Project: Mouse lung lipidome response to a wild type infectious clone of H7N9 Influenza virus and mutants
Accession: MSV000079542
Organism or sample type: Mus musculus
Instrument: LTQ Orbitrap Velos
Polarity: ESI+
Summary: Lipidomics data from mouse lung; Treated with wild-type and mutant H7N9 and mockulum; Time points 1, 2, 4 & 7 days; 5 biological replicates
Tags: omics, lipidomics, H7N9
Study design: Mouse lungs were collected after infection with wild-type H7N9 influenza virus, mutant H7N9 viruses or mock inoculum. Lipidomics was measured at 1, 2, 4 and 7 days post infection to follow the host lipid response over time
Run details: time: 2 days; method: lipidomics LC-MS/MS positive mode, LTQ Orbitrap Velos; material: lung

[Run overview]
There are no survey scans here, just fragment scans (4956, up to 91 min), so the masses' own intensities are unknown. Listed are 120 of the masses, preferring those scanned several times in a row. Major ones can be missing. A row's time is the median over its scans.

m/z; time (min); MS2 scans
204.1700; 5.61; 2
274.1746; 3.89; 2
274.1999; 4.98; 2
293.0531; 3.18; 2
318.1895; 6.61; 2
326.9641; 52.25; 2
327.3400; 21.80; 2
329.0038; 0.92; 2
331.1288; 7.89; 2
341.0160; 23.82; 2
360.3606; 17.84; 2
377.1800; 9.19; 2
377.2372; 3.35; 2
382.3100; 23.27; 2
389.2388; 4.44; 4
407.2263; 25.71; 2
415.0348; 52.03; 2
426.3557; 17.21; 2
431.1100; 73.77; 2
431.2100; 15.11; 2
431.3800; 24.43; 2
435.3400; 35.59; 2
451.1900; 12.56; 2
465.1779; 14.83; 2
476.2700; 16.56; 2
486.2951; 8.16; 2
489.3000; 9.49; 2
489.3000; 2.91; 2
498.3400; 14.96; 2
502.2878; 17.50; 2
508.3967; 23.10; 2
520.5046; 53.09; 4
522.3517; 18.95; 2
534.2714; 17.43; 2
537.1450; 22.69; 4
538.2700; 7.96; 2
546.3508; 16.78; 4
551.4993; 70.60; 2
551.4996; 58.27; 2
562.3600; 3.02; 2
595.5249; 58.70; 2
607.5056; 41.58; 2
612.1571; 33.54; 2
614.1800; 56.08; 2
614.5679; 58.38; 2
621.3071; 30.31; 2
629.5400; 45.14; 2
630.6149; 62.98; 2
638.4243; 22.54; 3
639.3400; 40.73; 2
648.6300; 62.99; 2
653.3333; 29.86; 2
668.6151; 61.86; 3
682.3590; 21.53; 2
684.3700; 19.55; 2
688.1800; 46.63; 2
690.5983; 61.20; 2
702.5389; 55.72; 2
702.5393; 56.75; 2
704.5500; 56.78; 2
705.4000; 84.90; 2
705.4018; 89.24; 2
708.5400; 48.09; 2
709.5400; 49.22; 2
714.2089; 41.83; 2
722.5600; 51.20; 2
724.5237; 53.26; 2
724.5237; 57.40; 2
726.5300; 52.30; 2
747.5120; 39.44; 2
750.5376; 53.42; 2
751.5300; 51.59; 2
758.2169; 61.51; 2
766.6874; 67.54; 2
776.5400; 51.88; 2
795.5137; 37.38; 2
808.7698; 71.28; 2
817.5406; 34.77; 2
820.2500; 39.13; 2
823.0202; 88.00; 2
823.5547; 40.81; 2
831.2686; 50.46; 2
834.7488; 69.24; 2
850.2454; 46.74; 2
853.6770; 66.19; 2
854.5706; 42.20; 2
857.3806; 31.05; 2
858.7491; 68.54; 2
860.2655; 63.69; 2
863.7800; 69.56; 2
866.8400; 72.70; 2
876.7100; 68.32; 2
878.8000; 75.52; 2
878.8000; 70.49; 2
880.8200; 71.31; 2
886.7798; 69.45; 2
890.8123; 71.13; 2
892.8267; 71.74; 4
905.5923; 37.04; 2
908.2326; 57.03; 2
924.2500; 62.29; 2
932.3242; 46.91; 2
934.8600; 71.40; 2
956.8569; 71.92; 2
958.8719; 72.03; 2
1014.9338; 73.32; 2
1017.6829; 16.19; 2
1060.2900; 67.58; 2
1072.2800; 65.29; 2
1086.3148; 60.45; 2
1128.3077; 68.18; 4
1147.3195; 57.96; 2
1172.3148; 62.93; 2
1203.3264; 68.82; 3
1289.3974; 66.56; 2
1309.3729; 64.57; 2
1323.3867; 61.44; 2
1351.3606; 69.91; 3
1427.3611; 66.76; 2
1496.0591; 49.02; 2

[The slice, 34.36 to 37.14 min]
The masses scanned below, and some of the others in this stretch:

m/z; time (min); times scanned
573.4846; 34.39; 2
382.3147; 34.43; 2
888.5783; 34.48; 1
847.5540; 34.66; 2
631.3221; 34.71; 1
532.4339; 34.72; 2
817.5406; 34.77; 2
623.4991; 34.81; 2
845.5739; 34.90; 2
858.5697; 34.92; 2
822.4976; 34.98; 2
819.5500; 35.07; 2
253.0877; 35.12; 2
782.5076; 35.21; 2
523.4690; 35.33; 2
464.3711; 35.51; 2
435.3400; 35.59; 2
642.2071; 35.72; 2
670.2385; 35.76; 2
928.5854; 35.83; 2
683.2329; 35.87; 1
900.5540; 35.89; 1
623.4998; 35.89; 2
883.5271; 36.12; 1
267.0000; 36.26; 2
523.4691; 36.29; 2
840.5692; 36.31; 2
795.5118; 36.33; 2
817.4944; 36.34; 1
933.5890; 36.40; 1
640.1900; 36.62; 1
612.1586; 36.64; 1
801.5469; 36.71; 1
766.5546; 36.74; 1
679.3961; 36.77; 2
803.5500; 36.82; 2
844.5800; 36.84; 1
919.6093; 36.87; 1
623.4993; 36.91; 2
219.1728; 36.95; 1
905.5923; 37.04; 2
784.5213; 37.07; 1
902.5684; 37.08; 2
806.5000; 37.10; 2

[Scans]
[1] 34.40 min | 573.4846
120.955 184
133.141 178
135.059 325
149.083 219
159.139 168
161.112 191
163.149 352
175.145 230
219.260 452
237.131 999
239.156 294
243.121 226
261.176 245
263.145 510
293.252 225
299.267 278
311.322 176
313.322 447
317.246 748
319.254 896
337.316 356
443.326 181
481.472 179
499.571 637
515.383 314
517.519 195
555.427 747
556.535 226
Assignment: Ion formula probably C37H65O4+.

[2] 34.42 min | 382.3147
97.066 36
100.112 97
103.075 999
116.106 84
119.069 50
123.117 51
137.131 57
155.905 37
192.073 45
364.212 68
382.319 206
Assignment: Fragments with one fitting formula: 123.117 C9H15+, 103.075 C5H11O2+, 100.112 C6H14N+.

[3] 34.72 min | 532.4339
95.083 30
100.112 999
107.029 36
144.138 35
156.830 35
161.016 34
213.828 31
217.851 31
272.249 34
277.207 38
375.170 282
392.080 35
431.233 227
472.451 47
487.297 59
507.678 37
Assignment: Ion formula probably C33H58NO4+. A better scan would help confirm this. (p = 0.66).
Peak formulas, by exact mass: m/z 100.112 C6H14N+

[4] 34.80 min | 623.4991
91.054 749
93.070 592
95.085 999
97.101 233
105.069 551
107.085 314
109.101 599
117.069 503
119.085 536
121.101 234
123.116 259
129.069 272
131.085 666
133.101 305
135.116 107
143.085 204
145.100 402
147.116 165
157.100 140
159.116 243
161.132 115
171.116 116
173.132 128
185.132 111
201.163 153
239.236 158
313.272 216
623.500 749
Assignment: Likely formula C41H68O5 ([M+H-H2O]+, ion C41H67O4+). (p = 0.96).
Peak formulas, by exact mass: m/z 91.054 C7H7+; m/z 93.070 C7H9+; m/z 95.085 C7H11+; m/z 97.101 C7H13+; m/z 105.069 C8H9+; m/z 107.085 C8H11+; m/z 109.101 C8H13+; m/z 117.069 C9H9+; m/z 119.085 C9H11+; m/z 121.101 C9H13+; m/z 123.116 C9H15+; m/z 129.069 C10H9+; m/z 131.085 C10H11+; m/z 133.101 C10H13+; m/z 135.116 C10H15+; m/z 143.085 C11H11+; m/z 145.100 C11H13+; m/z 147.116 C11H15+; m/z 157.100 C12H13+; m/z 159.116 C12H15+; m/z 161.132 C12H17+; m/z 171.116 C13H15+; m/z 173.132 C13H17+; m/z 185.132 C14H17+; m/z 201.163 C15H21+; m/z 239.236 C16H31O+; m/z 313.272 C19H37O3+; m/z 623.500 C41H67O4+ precursor

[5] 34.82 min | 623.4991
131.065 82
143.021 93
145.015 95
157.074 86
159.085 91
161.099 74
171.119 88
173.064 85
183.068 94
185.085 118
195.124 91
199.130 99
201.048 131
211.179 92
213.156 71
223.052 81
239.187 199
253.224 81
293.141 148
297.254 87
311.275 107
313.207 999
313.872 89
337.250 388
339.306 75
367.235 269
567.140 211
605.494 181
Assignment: Composition C41H67O4+; not identified further. A better scan would help confirm this. Some main peaks are unassigned, so the spectrum may be mixed.

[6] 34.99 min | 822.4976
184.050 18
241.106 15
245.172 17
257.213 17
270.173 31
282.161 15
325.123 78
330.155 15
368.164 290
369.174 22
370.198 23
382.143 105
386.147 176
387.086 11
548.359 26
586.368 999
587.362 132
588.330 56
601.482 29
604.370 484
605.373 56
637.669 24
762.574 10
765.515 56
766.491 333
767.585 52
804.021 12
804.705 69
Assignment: Likely formula C48H69N3O7 ([M+Na]+, ion C48H69N3NaO7+). A better scan would help confirm this. (p = 0.83).
Peak formulas, by exact mass: m/z 368.164 C25H22NO2+; m/z 382.143 C25H20NO3+; m/z 586.368 C32H53NNaO7+; m/z 587.362 C31H52N2NaO7+; m/z 588.330 C36H46NO6+; m/z 766.491 C48H66N2O6+•
Possible structures for C48H69N3O7 [M+Na]+ (probability): CC(C)(C)c1cc(Cn2c(=O)n(Cc3cc(C(C)(C)C)c(O)c(C(C)(C)C)c3)c(=O)n(Cc3cc(C(C)(C)C)c(O)c(C(C)(C)CO)c3)c2=O)cc(C(C)(C)C)c1O (in silico), p=5%; CC(C)(C)c1cc(Cn2c(=O)n(Cc3cc(C(C)(C)C)c(O)c(C(C)(C)C)c3)c(=O)n(C(O)c3cc(C(C)(C)C)c(O)c(C(C)(C)C)c3)c2=O)cc(C(C)(C)C)c1O (in silico), p=3%; CC(C)(C)c1cc(Cn2c(=O)n(Cc3cc(C(C)(C)C)c(O)c(C(C)(C)C)c3)c(=O)n(Cc3cc(C(C)(C)C)c(O)c(C(C)(C)C)c3O)c2=O)cc(C(C)(C)C)c1O (in silico), p=3%; something else, p=89%

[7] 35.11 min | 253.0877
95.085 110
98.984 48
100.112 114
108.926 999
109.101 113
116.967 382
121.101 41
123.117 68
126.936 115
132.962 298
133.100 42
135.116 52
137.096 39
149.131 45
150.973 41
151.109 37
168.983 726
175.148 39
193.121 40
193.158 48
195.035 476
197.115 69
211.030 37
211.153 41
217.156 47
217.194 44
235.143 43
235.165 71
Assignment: Fragments with one fitting formula: 135.116 C10H15+, 123.117 C9H15+, 109.101 C8H13+, 95.085 C7H11+.

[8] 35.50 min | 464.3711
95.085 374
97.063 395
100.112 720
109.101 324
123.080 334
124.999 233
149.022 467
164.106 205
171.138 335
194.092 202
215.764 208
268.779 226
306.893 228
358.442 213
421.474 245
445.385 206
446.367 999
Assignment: Ion formula probably C28H50NO4+. (p = 0.56).
Peak formulas, by exact mass: m/z 95.085 C7H11+; m/z 97.063 C6H9O+; m/z 100.112 C6H14N+; m/z 109.101 C8H13+; m/z 123.080 C8H11O+; m/z 149.022 C8H5O3+; m/z 164.106 C10H14NO+; m/z 171.138 C10H19O2+; m/z 194.092 C11H14O3+•

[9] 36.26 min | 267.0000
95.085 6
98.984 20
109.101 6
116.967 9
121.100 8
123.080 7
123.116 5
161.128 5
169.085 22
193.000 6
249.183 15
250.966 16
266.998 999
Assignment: Mass differences fit C2H2O3 to 193.000.

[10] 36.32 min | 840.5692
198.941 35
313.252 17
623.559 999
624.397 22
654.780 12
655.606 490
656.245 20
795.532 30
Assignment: Likely formula C46H79O10P ([M+NH4]+, ion C46H83NO10P+). (p = 0.73).
Peak formulas, by exact mass: m/z 623.559 C39H75O5+

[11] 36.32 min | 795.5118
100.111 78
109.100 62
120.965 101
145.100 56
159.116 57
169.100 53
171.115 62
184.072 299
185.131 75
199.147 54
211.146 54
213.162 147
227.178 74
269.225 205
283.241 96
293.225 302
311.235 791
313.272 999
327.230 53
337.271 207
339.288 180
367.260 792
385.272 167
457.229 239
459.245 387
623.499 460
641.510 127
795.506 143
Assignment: Likely formula C44H77O11P ([M+H-H2O]+, ion C44H76O10P+). (p = 0.96).
Peak formulas, by exact mass: m/z 109.100 C8H13+; m/z 145.100 C11H13+; m/z 159.116 C12H15+; m/z 169.100 C13H13+; m/z 171.115 C13H15+; m/z 185.131 C14H17+; m/z 199.147 C15H19+; m/z 211.146 C16H19+; m/z 213.162 C16H21+; m/z 227.178 C17H23+; m/z 269.225 C20H29+; m/z 283.241 C21H31+; m/z 293.225 C22H29+; m/z 311.235 C22H31O+; m/z 313.272 C19H37O3+; m/z 327.230 C22H31O2+; m/z 337.271 C21H37O3+; m/z 339.288 C21H39O3+; m/z 385.272 C25H37O3+; m/z 795.506 C44H76O10P+ precursor

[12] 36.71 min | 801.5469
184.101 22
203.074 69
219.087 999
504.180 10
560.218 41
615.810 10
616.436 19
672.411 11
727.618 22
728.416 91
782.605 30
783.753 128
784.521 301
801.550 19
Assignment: Ion formula probably C48H73N4O6+. Another ion of the same compound would help confirm this. (p = 0.74).
Peak formulas, by exact mass: m/z 219.087 C10H11N4O2+; m/z 784.521 C48H70N3O6+ (NH3 lost); m/z 801.550 C48H73N4O6+ precursor

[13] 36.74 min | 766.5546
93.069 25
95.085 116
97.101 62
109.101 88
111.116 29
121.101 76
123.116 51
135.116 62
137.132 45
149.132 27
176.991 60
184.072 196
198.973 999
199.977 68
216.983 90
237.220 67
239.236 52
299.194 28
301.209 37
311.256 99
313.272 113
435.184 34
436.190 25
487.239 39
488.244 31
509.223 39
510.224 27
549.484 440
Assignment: Ion formula probably C40H81NO10P+.

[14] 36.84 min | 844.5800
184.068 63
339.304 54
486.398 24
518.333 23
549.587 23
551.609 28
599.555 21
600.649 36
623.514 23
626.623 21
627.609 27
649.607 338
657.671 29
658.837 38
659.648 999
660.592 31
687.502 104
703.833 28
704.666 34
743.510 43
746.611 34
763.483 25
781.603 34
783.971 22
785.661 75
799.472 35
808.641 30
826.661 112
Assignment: Ion formula probably C49H83NO8P+. A better scan would help confirm this. (p = 0.76).
Peak formulas, by exact mass: m/z 339.304 C25H39+; m/z 659.648 C48H83+; m/z 743.510 C48H72O4P+

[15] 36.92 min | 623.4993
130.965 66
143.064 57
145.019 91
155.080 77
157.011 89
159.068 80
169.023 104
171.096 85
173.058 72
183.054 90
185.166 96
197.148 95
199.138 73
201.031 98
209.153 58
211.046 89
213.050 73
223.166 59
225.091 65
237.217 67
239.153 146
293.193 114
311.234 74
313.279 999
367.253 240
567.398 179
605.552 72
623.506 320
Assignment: Composition C41H67O4+; not identified further. A better scan would help confirm this. Some main peaks are unassigned, so the spectrum may be mixed.

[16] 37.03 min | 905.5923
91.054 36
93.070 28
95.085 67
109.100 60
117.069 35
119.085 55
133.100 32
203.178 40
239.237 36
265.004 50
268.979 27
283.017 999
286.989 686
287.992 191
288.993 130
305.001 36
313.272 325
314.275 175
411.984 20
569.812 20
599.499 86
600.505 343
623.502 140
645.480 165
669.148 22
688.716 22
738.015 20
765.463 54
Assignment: Fragments with one fitting formula: 119.085 C9H11+, 109.100 C8H13+, 95.085 C7H11+.

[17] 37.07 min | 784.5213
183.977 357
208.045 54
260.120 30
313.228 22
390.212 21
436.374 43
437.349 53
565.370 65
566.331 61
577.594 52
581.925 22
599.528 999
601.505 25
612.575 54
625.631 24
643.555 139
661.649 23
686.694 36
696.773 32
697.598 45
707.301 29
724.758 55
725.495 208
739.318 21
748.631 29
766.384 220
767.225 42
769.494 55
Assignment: Likely formula C48H69N3O6 ([M+H]+, ion C48H70N3O6+). Another ion of the same compound would help confirm this. (p = 0.75).
Peak formulas, by exact mass: m/z 436.374 C22H50N3O5+; m/z 437.349 C29H45N2O+; m/z 599.528 C42H67N2+; m/z 725.495 C47H67NO5+•

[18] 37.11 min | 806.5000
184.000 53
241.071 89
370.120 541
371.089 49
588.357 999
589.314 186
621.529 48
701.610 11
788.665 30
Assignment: Likely formula C48H69N3O6 ([M+Na]+, ion C48H69N3NaO6+). (p = 0.75). Class: Benzene and substituted derivatives. A better scan would help confirm this.
Peak formulas, by exact mass: m/z 241.071 C15H10N2Na+; m/z 588.357 C39H49NaO3+•

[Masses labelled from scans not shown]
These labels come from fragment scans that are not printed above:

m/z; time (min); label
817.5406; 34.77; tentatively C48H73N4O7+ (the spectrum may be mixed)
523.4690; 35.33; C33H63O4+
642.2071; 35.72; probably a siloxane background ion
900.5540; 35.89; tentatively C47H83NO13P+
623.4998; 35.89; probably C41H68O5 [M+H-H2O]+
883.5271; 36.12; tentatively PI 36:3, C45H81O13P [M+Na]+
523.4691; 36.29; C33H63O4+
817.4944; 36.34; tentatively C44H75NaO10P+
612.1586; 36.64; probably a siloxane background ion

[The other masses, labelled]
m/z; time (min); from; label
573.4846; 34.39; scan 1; tentatively C37H65O4+
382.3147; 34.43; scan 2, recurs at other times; no label (perhaps background, or a peak's tail)
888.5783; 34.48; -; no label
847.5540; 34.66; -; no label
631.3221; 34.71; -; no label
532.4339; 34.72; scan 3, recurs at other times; tentatively C33H58NO4+ (perhaps background, or a peak's tail)
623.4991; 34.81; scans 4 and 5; probably C41H68O5 [M+H-H2O]+
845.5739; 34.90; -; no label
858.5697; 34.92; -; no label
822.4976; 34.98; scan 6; probably C48H69N3O7 [M+Na]+
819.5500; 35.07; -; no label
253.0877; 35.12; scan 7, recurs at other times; no label (perhaps background, or a peak's tail)
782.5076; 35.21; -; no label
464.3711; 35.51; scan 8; tentatively C28H50NO4+
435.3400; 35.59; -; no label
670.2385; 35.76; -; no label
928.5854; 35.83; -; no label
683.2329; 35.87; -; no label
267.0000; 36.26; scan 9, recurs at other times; no label (perhaps background, or a peak's tail)
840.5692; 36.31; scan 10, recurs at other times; probably C46H79O10P [M+NH4]+ (perhaps background, or a peak's tail)
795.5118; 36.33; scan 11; probably C44H77O11P [M+H-H2O]+
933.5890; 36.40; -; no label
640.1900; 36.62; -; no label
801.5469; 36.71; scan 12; tentatively C48H73N4O6+
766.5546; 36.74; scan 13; tentatively C40H81NO10P+
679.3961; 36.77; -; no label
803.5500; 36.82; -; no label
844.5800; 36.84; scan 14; tentatively C49H83NO8P+
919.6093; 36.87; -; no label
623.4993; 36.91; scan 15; probably C41H67O4+ (the spectrum may be mixed)
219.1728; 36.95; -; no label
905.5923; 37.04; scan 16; no label
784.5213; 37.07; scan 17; probably C48H69N3O6 [M+H]+
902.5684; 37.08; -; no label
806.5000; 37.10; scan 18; probably C48H69N3O6 [M+Na]+